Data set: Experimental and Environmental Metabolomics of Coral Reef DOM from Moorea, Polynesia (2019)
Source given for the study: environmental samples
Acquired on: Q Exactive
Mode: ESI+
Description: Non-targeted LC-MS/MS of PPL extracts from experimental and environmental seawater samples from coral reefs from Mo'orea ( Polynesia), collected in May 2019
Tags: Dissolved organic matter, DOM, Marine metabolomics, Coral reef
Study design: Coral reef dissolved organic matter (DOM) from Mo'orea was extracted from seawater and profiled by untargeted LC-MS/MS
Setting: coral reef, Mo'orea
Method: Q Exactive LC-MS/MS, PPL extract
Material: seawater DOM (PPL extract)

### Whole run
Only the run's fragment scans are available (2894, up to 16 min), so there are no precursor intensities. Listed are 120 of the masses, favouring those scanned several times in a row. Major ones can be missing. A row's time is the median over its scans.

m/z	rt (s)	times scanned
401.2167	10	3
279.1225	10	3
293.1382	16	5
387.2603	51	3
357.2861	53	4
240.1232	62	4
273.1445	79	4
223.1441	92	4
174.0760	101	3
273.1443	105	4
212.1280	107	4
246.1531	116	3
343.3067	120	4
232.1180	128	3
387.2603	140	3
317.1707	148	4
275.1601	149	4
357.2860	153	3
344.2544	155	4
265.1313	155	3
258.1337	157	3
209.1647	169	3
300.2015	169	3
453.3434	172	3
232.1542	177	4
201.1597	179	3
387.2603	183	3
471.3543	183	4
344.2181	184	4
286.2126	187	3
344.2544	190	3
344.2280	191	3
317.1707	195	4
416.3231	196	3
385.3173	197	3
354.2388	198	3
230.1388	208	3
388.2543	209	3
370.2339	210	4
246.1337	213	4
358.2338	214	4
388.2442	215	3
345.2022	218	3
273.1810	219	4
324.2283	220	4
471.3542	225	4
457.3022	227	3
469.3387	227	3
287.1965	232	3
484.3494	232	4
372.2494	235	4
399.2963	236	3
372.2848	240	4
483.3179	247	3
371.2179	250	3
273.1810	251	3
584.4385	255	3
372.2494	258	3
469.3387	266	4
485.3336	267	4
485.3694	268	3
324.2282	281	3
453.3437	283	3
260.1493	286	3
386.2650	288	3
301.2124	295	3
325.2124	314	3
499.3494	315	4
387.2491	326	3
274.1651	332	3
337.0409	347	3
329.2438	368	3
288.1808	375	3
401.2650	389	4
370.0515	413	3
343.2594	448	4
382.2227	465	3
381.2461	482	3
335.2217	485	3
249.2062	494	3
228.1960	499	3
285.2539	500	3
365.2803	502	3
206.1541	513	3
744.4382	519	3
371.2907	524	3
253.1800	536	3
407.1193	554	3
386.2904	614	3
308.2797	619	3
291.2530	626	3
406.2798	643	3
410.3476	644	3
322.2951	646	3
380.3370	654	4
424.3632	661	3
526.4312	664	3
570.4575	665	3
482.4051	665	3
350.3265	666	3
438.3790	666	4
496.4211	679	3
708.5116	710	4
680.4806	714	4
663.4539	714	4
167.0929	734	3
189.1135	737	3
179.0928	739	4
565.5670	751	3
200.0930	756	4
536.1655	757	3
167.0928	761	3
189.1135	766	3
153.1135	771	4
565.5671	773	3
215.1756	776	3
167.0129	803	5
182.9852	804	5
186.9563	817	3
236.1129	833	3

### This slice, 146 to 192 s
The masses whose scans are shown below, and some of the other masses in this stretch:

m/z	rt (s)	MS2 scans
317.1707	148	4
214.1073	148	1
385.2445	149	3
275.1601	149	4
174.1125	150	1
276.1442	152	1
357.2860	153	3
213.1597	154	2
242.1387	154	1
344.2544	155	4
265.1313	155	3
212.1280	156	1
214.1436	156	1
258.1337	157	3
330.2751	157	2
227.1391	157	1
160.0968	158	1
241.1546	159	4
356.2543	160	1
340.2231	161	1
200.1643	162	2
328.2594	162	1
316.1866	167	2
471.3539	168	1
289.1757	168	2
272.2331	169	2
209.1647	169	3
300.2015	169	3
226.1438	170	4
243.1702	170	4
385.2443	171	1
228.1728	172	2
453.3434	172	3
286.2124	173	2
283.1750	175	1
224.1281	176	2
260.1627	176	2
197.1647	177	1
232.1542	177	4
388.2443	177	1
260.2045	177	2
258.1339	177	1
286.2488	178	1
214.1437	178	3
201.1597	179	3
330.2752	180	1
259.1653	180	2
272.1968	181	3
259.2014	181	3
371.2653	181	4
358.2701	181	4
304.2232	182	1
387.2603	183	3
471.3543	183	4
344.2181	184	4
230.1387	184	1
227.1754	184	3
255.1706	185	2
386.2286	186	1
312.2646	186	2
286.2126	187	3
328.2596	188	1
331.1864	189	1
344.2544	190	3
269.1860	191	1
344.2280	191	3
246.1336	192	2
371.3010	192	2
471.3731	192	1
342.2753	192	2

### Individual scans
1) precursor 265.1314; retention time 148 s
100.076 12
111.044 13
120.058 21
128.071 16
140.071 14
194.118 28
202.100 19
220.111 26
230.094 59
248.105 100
The ion is C12H22KN2O2+. This ion alone may not settle the call.
Peaks: 100.076 C5H10NO+ | 111.044 C6H7O2+ | 120.058 C8H8O+• | 140.071 C7H10NO2+ | 194.118 C11H16NO2+ | 202.100 C11H17KN+ (loss of CH5NO2) | 220.111 C11H19KNO+ (loss of CH3NO) | 230.094 C12H17KNO+ (loss of H2O + NH3) | 248.105 C12H19KNO2+ (loss of NH3)

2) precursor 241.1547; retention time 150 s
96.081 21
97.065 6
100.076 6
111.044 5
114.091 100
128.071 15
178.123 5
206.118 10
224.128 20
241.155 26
The ion is C12H21N2O3+.
Peaks: 96.081 C6H10N+ | 97.065 C6H9O+ | 100.076 C5H10NO+ | 111.044 C6H7O2+ | 114.091 C6H12NO+ | 178.123 C11H16NO+ (loss of CH5NO2) | 206.118 C12H16NO2+ (loss of H2O + NH3) | 224.128 C12H18NO3+ (loss of NH3) | 241.155 C12H21N2O3+ precursor

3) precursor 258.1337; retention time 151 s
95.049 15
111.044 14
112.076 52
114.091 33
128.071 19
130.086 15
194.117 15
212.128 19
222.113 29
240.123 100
The ion is C12H20NO5+.
Peaks: 95.049 C6H7O+ | 111.044 C6H7O2+ | 112.076 C6H10NO+ | 114.091 C6H12NO+ | 130.086 C6H12NO2+ | 194.117 C11H16NO2+ (loss of CH2O2 + H2O) | 212.128 C11H18NO3+ (loss of CH2O2) | 222.113 C12H16NO3+ (loss of 2 H2O) | 240.123 C12H18NO4+ (loss of H2O)

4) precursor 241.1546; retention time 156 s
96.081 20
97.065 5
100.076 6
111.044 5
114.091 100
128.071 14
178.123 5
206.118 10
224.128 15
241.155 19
The ion is C12H21N2O3+.
Peaks: 96.081 C6H10N+ | 97.065 C6H9O+ | 100.076 C5H10NO+ | 111.044 C6H7O2+ | 114.091 C6H12NO+ | 178.123 C11H16NO+ (loss of CH5NO2) | 206.118 C12H16NO2+ (loss of H2O + NH3) | 224.128 C12H18NO3+ (loss of NH3) | 241.155 C12H21N2O3+ precursor

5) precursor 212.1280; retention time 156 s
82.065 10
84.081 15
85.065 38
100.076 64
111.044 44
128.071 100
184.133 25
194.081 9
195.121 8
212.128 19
The ion is C11H18NO3+.
Peaks: 82.065 C5H8N+ | 84.081 C5H10N+ | 85.065 C5H9O+ | 100.076 C5H10NO+ | 111.044 C6H7O2+ | 184.133 C10H18NO2+ (loss of CO) | 212.128 C11H18NO3+ precursor

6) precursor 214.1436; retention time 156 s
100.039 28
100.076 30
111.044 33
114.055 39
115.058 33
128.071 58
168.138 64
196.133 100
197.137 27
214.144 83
The ion is C11H20NO3+.
Peaks: 100.039 C4H6NO2+ | 100.076 C5H10NO+ | 111.044 C6H7O2+ | 114.055 C5H8NO2+ | 168.138 C10H18NO+ (loss of CH2O2) | 196.133 C11H18NO2+ (loss of H2O) | 214.144 C11H20NO3+ precursor

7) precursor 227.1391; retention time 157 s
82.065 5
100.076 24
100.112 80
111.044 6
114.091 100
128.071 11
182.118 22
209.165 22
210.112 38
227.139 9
Likely formula C11H18N2O3 ([M+H]+, ion C11H19N2O3+).
Peaks: 82.065 C5H8N+ | 100.076 C5H10NO+ | 100.112 C6H14N+ | 111.044 C6H7O2+ | 114.091 C6H12NO+ | 182.118 C10H16NO2+ (loss of CH3NO) | 210.112 C11H16NO3+ (loss of NH3) | 227.139 C11H19N2O3+ precursor

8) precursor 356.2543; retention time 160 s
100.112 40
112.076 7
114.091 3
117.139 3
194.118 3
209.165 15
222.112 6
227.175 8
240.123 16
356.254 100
Ion formula probably C18H34N3O4+.
Peaks: 100.112 C6H14N+ | 112.076 C6H10NO+ | 114.091 C6H12NO+ | 117.139 C6H17N2+ | 194.118 C11H16NO2+ | 209.165 C12H21N2O+ | 227.175 C12H23N2O2+ | 240.123 C12H18NO4+ | 356.254 C18H34N3O4+ precursor

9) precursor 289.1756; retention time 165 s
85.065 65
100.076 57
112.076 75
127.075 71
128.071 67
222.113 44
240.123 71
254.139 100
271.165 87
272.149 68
The ion is C13H25N2O5+.
Peaks: 85.065 C5H9O+ | 100.076 C5H10NO+ | 112.076 C6H10NO+ | 127.075 C7H11O2+ | 222.113 C12H16NO3+ | 240.123 C12H18NO4+ | 254.139 C13H20NO4+ (loss of H2O + NH3) | 271.165 C13H23N2O4+ (loss of H2O) | 272.149 C13H22NO5+ (loss of NH3)

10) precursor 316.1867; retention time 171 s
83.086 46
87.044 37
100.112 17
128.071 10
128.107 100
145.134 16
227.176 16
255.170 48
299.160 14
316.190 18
The ion is C14H26N3O5+. Class: Carboxylic acids and derivatives.
Peaks: 83.086 C6H11+ | 87.044 C4H7O2+ | 100.112 C6H14N+ | 128.107 C7H14NO+ | 145.134 C7H17N2O+ | 227.176 C12H23N2O2+ (loss of C2H3NO3) | 255.170 C13H23N2O3+ (loss of CH3NO2) | 299.160 C14H23N2O5+ (loss of NH3) | 316.190 C14H26N3O5+ precursor

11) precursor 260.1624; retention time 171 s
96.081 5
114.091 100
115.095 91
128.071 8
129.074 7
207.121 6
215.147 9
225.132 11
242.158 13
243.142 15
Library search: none. No formula scored well. Fragments with one fitting formula: 114.091 C6H12NO+, 96.081 C6H10N+.

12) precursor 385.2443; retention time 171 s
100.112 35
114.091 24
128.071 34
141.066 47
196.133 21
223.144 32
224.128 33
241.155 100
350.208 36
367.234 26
Likely formula C18H32N4O5 ([M+H]+, ion C18H33N4O5+).
Peaks: 100.112 C6H14N+ | 114.091 C6H12NO+ | 141.066 C6H9N2O2+ | 196.133 C11H18NO2+ | 223.144 C12H19N2O2+ | 224.128 C12H18NO3+ | 241.155 C12H21N2O3+ | 350.208 C18H28N3O4+ (loss of H2O + NH3) | 367.234 C18H31N4O4+ (loss of H2O)

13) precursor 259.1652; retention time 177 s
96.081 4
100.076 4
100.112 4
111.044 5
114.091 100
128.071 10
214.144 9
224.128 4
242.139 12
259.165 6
Likely formula C12H22N2O4 ([M+H]+, ion C12H23N2O4+). Class: Fatty Acyls.
Peaks: 100.076 C5H10NO+ | 111.044 C6H7O2+ | 114.091 C6H12NO+ | 214.144 C11H20NO3+ (loss of CH3NO) | 224.128 C12H18NO3+ (loss of H2O + NH3) | 242.139 C12H20NO4+ (loss of NH3) | 259.165 C12H23N2O4+ precursor
Candidates for C12H22N2O4 [M+H]+, with the chance of each: NC(=O)CCCCC(=O)NCCCCCC(=O)O (in silico) 0.11 | not listed 0.89

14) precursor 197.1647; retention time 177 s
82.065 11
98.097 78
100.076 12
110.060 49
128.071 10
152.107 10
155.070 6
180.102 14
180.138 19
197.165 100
The ion is C11H21N2O+.
Peaks: 82.065 C5H8N+ | 98.097 C6H12N+ (loss of C5H9NO) | 100.076 C5H10NO+ (loss of C6H11N) | 110.060 C6H8NO+ (loss of C5H13N) | 152.107 C9H14NO+ (loss of C2H7N) | 180.138 C11H18NO+ (loss of NH3) | 197.165 C11H21N2O+ precursor

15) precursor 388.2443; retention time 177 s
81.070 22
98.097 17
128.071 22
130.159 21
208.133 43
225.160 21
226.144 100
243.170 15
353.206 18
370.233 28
Formula only (level 4): C18H33N3O6, [M+H]+.
Peaks: 81.070 C6H9+ | 98.097 C6H12N+ | 130.159 C8H20N+ | 208.133 C12H18NO2+ | 225.160 C12H21N2O2+ | 226.144 C12H20NO3+ | 243.170 C12H23N2O3+ | 370.233 C18H32N3O5+ (loss of H2O)

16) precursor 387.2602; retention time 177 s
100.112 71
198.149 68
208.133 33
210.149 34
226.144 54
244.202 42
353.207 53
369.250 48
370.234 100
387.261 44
Likely formula C18H34N4O5 ([M+H]+, ion C18H35N4O5+).
Peaks: 100.112 C6H14N+ | 198.149 C11H20NO2+ | 208.133 C12H18NO2+ | 210.149 C12H20NO2+ | 226.144 C12H20NO3+ | 244.202 C12H26N3O2+ | 369.250 C18H33N4O4+ (loss of H2O) | 370.234 C18H32N3O5+ (loss of NH3) | 387.261 C18H35N4O5+ precursor

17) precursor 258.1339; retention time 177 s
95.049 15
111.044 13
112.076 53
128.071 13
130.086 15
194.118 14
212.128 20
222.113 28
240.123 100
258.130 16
The ion is C12H20NO5+.
Peaks: 95.049 C6H7O+ | 111.044 C6H7O2+ | 112.076 C6H10NO+ | 130.086 C6H12NO2+ | 194.118 C11H16NO2+ (loss of CH2O2 + H2O) | 212.128 C11H18NO3+ (loss of CH2O2) | 222.113 C12H16NO3+ (loss of 2 H2O) | 240.123 C12H18NO4+ (loss of H2O)

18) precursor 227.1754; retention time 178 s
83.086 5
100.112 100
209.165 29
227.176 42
The ion is C12H23N2O2+.
Peaks: 83.086 C6H11+ | 100.112 C6H14N+ | 209.165 C12H21N2O+ (loss of H2O) | 227.176 C12H23N2O2+ precursor

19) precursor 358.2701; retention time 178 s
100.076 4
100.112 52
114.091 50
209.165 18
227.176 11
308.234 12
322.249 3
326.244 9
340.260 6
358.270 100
Likely formula C18H35N3O4 ([M+H]+, ion C18H36N3O4+). Class: Fatty Acyls.
Peaks: 100.076 C5H10NO+ | 100.112 C6H14N+ | 114.091 C6H12NO+ | 209.165 C12H21N2O+ | 227.176 C12H23N2O2+ | 308.234 C17H30N3O2+ | 322.249 C18H32N3O2+ (loss of 2 H2O) | 326.244 C17H32N3O3+ (loss of CH4O) | 340.260 C18H34N3O3+ (loss of H2O) | 358.270 C18H36N3O4+ precursor
Candidates for C18H35N3O4 [M+H]+, with the chance of each: 6-[6-(6-aminohexanoylamino)hexanoylamino]hexanoic acid, NCCCCCC(=O)NCCCCCC(=O)NCCCCCC(=O)O 0.06 | NCCCCCCNC(=O)CCCCC(=O)NCCCCCC(=O)O (in silico) 0.05 | not listed 0.89

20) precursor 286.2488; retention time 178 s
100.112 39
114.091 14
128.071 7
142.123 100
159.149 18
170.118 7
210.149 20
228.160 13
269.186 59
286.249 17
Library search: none. No formula scored well. Fragments with one fitting formula: 170.118 C9H16NO2+, 159.149 C8H19N2O+, 142.123 C8H16NO+, 114.091 C6H12NO+, 100.112 C6H14N+.

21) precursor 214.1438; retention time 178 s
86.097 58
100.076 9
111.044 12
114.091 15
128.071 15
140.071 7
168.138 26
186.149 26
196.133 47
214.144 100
The ion is C11H20NO3+.
Peaks: 86.097 C5H12N+ | 100.076 C5H10NO+ | 111.044 C6H7O2+ | 114.091 C6H12NO+ | 140.071 C7H10NO2+ (loss of C4H10O) | 168.138 C10H18NO+ (loss of CH2O2) | 186.149 C10H20NO2+ (loss of CO) | 196.133 C11H18NO2+ (loss of H2O) | 214.144 C11H20NO3+ precursor

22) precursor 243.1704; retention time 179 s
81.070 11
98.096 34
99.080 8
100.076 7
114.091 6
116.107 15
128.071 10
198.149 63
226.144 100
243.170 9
The ion is C12H23N2O3+.
Peaks: 81.070 C6H9+ | 98.096 C6H12N+ | 99.080 C6H11O+ | 100.076 C5H10NO+ | 114.091 C6H12NO+ | 116.107 C6H14NO+ | 198.149 C11H20NO2+ (loss of CH3NO) | 226.144 C12H20NO3+ (loss of NH3) | 243.170 C12H23N2O3+ precursor

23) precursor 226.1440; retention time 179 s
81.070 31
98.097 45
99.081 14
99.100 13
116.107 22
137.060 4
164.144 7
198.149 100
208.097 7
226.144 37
The ion is C12H20NO3+.
Peaks: 81.070 C6H9+ | 98.097 C6H12N+ | 99.081 C6H11O+ | 116.107 C6H14NO+ | 137.060 C8H9O2+ (loss of C4H11NO) | 164.144 C11H18N+ (loss of CH2O3) | 198.149 C11H20NO2+ (loss of CO) | 226.144 C12H20NO3+ precursor

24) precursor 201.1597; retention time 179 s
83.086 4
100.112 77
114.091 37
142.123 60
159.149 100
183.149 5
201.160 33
Level 2: N,n'-diacetyl-1,6-diaminohexane | C10H20N2O2 | [M+H]+ | CC(=O)NCCCCCCNC(C)=O. Class: Carboxylic acids and derivatives.
Peaks: 83.086 C6H11+ | 100.112 C6H14N+ | 142.123 C8H16NO+ (*CCCCCCNC(C)=O) | 159.149 C8H19N2O+ (loss of C2H2O) | 183.149 C10H19N2O+ (loss of H2O) | 201.160 C10H21N2O2+ precursor

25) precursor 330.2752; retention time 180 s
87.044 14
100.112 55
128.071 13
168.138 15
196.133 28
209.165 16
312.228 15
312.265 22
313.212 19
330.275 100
Likely formula C17H35N3O3 ([M+H]+, ion C17H36N3O3+).
Peaks: 87.044 C4H7O2+ | 100.112 C6H14N+ | 168.138 C10H18NO+ | 312.265 C17H34N3O2+ (loss of H2O) | 330.275 C17H36N3O3+ precursor

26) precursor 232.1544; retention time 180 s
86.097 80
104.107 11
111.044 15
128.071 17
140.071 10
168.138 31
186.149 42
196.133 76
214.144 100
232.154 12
The ion is C11H22NO4+.
Peaks: 86.097 C5H12N+ | 104.107 C5H14NO+ | 111.044 C6H7O2+ | 168.138 C10H18NO+ (loss of CH2O2 + H2O) | 186.149 C10H20NO2+ (loss of CH2O2) | 196.133 C11H18NO2+ (loss of 2 H2O) | 214.144 C11H20NO3+ (loss of H2O) | 232.154 C11H22NO4+ precursor

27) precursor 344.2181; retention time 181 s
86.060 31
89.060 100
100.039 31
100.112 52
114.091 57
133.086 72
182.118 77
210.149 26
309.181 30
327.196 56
The ion is C16H30N3O5+.
Peaks: 86.060 C4H8NO+ | 89.060 C4H9O2+ | 100.039 C4H6NO2+ | 100.112 C6H14N+ | 114.091 C6H12NO+ | 133.086 C6H13O3+ | 182.118 C10H16NO2+ | 210.149 C12H20NO2+ | 309.181 C16H25N2O4+ (loss of H2O + NH3)

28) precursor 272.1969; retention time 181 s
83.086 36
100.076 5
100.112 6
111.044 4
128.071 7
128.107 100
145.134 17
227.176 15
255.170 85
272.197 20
The ion is C13H26N3O3+. Class: Carboxylic acids and derivatives.
Peaks: 83.086 C6H11+ | 100.076 C5H10NO+ | 100.112 C6H14N+ | 128.107 C7H14NO+ | 145.134 C7H17N2O+ | 227.176 C12H23N2O2+ (loss of CH3NO) | 255.170 C13H23N2O3+ (loss of NH3) | 272.197 C13H26N3O3+ precursor

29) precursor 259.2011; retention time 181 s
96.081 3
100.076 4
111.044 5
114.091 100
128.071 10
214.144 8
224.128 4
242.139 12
Likely formula C13H26N2O3 ([M+H]+, ion C13H27N2O3+). Class: Fatty Acyls.
Peaks: 100.076 C5H10NO+ | 111.044 C6H7O2+ | 114.091 C6H12NO+ | 214.144 C11H20NO3+ (loss of C2H7N)

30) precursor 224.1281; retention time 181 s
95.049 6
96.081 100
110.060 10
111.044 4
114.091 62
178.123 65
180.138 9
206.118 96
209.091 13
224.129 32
The ion is C12H18NO3+.
Peaks: 95.049 C6H7O+ | 96.081 C6H10N+ | 110.060 C6H8NO+ | 111.044 C6H7O2+ | 114.091 C6H12NO+ | 178.123 C11H16NO+ (loss of CH2O2) | 180.138 C11H18NO+ (loss of CO2) | 206.118 C12H16NO2+ (loss of H2O) | 224.129 C12H18NO3+ precursor

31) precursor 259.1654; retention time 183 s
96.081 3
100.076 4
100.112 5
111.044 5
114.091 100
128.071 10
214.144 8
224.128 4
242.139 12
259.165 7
The ion is C12H23N2O4+. Class: Fatty Acyls.
Peaks: 100.076 C5H10NO+ | 100.112 C6H14N+ | 111.044 C6H7O2+ | 114.091 C6H12NO+ | 214.144 C11H20NO3+ (loss of CH3NO) | 242.139 C12H20NO4+ (loss of NH3) | 259.165 C12H23N2O4+ precursor

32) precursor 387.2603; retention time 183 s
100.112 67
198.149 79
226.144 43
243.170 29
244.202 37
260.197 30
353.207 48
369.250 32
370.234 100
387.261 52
Likely formula C18H34N4O5 ([M+H]+, ion C18H35N4O5+).
Peaks: 100.112 C6H14N+ | 198.149 C11H20NO2+ | 226.144 C12H20NO3+ | 243.170 C12H23N2O3+ | 244.202 C12H26N3O2+ | 260.197 C12H26N3O3+ | 369.250 C18H33N4O4+ (loss of H2O) | 370.234 C18H32N3O5+ (loss of NH3) | 387.261 C18H35N4O5+ precursor

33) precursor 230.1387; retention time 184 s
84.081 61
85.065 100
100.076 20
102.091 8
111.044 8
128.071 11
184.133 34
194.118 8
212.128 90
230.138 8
Likely formula C11H19NO4 ([M+H]+, ion C11H20NO4+).
Peaks: 84.081 C5H10N+ | 85.065 C5H9O+ | 100.076 C5H10NO+ | 102.091 C5H12NO+ | 111.044 C6H7O2+ | 184.133 C10H18NO2+ (loss of CH2O2) | 194.118 C11H16NO2+ (loss of 2 H2O) | 212.128 C11H18NO3+ (loss of H2O) | 230.138 C11H20NO4+ precursor

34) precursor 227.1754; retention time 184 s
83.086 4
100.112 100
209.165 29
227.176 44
The ion is C12H23N2O2+.
Peaks: 83.086 C6H11+ | 100.112 C6H14N+ | 209.165 C12H21N2O+ (loss of H2O) | 227.176 C12H23N2O2+ precursor

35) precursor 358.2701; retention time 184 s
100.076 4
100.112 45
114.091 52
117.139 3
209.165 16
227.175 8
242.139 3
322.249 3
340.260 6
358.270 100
Likely formula C18H35N3O4 ([M+H]+, ion C18H36N3O4+). Class: Fatty Acyls.
Peaks: 100.076 C5H10NO+ | 100.112 C6H14N+ | 114.091 C6H12NO+ | 117.139 C6H17N2+ | 209.165 C12H21N2O+ | 227.175 C12H23N2O2+ | 242.139 C12H20NO4+ | 322.249 C18H32N3O2+ (loss of 2 H2O) | 340.260 C18H34N3O3+ (loss of H2O) | 358.270 C18H36N3O4+ precursor
Candidates for C18H35N3O4 [M+H]+, with the chance of each: 6-[6-(6-aminohexanoylamino)hexanoylamino]hexanoic acid, NCCCCCC(=O)NCCCCCC(=O)NCCCCCC(=O)O 0.06 | NCCCCCCNC(=O)CCCCC(=O)NCCCCCC(=O)O (in silico) 0.05 | not listed 0.89

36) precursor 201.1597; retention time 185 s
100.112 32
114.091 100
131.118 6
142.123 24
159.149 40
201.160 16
Likely formula C10H20N2O2 ([M+H]+, ion C10H21N2O2+).
Peaks: 100.112 C6H14N+ | 114.091 C6H12NO+ (loss of C4H9NO) | 131.118 C6H15N2O+ (loss of C4H6O) | 142.123 C8H16NO+ (loss of C2H5NO) | 159.149 C8H19N2O+ (loss of C2H2O) | 201.160 C10H21N2O2+ precursor

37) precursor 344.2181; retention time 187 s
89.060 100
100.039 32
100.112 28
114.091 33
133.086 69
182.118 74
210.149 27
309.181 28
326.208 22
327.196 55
The ion is C16H30N3O5+.
Peaks: 89.060 C4H9O2+ | 100.039 C4H6NO2+ | 100.112 C6H14N+ | 114.091 C6H12NO+ | 133.086 C6H13O3+ | 182.118 C10H16NO2+ | 210.149 C12H20NO2+ | 309.181 C16H25N2O4+ (loss of H2O + NH3) | 326.208 C16H28N3O4+ (loss of H2O)

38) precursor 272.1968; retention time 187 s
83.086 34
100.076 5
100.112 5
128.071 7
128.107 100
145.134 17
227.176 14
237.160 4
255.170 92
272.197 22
The ion is C13H26N3O3+. Class: Carboxylic acids and derivatives.
Peaks: 83.086 C6H11+ | 100.076 C5H10NO+ | 100.112 C6H14N+ | 128.107 C7H14NO+ | 145.134 C7H17N2O+ | 227.176 C12H23N2O2+ (loss of CH3NO) | 255.170 C13H23N2O3+ (loss of NH3) | 272.197 C13H26N3O3+ precursor

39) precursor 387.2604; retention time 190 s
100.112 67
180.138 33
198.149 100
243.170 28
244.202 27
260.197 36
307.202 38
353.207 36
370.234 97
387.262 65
Likely formula C18H34N4O5 ([M+H]+, ion C18H35N4O5+).
Peaks: 100.112 C6H14N+ | 180.138 C11H18NO+ | 198.149 C11H20NO2+ | 243.170 C12H23N2O3+ | 244.202 C12H26N3O2+ | 260.197 C12H26N3O3+ | 307.202 C17H27N2O3+ | 370.234 C18H32N3O5+ (loss of NH3) | 387.262 C18H35N4O5+ precursor

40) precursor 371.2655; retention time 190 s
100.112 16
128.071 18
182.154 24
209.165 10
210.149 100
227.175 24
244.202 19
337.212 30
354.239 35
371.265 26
The ion is C18H35N4O4+.
Peaks: 100.112 C6H14N+ | 182.154 C11H20NO+ | 209.165 C12H21N2O+ | 210.149 C12H20NO2+ | 227.175 C12H23N2O2+ | 244.202 C12H26N3O2+ | 354.239 C18H32N3O4+ (loss of NH3) | 371.265 C18H35N4O4+ precursor

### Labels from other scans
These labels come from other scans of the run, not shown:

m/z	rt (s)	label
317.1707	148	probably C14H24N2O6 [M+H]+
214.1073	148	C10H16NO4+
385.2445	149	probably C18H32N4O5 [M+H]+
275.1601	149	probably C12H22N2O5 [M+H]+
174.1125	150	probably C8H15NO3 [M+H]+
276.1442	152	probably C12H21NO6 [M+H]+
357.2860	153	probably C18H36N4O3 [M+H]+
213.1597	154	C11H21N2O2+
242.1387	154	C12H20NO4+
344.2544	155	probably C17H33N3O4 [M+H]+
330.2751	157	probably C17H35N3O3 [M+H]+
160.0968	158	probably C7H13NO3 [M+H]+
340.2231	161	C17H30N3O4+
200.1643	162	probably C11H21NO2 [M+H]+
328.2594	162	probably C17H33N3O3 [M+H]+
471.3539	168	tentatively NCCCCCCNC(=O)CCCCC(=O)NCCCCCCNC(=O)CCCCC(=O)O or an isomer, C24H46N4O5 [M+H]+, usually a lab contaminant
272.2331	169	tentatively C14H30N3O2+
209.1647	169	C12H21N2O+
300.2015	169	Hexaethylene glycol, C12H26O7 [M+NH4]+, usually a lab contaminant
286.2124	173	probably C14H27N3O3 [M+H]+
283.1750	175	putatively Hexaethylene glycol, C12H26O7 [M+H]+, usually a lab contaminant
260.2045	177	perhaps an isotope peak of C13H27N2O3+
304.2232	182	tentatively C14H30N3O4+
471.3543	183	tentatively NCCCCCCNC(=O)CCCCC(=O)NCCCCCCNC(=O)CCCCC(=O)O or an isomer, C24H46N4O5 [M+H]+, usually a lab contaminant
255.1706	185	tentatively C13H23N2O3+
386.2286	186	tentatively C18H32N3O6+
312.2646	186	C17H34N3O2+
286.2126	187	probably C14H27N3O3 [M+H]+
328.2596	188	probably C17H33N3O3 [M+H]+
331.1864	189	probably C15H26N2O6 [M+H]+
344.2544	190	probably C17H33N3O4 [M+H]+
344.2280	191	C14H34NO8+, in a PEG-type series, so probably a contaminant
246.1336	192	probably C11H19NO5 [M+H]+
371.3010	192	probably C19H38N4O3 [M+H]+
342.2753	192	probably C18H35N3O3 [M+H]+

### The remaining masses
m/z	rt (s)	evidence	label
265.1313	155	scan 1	probably C12H22KN2O2+
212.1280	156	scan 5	C11H18NO3+
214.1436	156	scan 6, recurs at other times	C11H20NO3+ (perhaps background, or a peak's tail)
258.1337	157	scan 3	C12H20NO5+
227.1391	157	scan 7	probably C11H18N2O3 [M+H]+
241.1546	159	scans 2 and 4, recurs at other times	C12H21N2O3+ (perhaps background, or a peak's tail)
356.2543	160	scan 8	tentatively C18H34N3O4+
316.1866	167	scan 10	C14H26N3O5+
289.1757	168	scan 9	C13H25N2O5+
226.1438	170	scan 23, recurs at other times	C12H20NO3+ (perhaps background, or a peak's tail)
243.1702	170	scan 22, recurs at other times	C12H23N2O3+ (perhaps background, or a peak's tail)
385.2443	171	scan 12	probably C18H32N4O5 [M+H]+
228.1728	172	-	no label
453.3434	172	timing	probably [M+H-H2O]+ of the molecule that gives 471.3539 (C24H46N4O5), usually a lab contaminant
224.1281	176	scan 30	C12H18NO3+
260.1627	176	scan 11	no label
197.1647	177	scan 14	C11H21N2O+
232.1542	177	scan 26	C11H22NO4+
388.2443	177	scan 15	probably C18H33N3O6 [M+H]+
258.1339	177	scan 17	C12H20NO5+
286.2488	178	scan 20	no label
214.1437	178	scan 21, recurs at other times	C11H20NO3+ (perhaps background, or a peak's tail)
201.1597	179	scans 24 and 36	putatively N,n'-diacetyl-1,6-diaminohexane, C10H20N2O2 [M+H]+
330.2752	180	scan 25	probably C17H35N3O3 [M+H]+
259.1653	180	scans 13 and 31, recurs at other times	probably C12H22N2O4 [M+H]+ (perhaps background, or a peak's tail)
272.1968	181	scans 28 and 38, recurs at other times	C13H26N3O3+ (perhaps background, or a peak's tail)
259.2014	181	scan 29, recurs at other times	probably C13H26N2O3 [M+H]+ (perhaps background, or a peak's tail)
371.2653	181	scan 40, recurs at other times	C18H35N4O4+ (perhaps background, or a peak's tail)
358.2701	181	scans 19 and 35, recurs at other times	probably C18H35N3O4 [M+H]+ (perhaps background, or a peak's tail)
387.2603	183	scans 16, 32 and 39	probably C18H34N4O5 [M+H]+
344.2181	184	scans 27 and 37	C16H30N3O5+
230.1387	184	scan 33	probably C11H19NO4 [M+H]+
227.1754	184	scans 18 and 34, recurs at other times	C12H23N2O2+ (perhaps background, or a peak's tail)
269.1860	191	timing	probably [M+H-NH3]+ of the molecule that gives 286.2126 (C14H27N3O3)
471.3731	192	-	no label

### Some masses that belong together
- At 168 s, 2 masses probably come from one molecule, tentatively NCCCCCCNC(=O)CCCCC(=O)NCCCCCCNC(=O)CCCCC(=O)O or an isomer (C24H46N4O5), usually a lab contaminant: 471.3539 [M+H]+ and 453.3434 [M+H-H2O]+.
- At 187 s, 2 masses probably come from one molecule, C14H27N3O3: 286.2126 [M+H]+ and 269.1860 [M+H-NH3]+.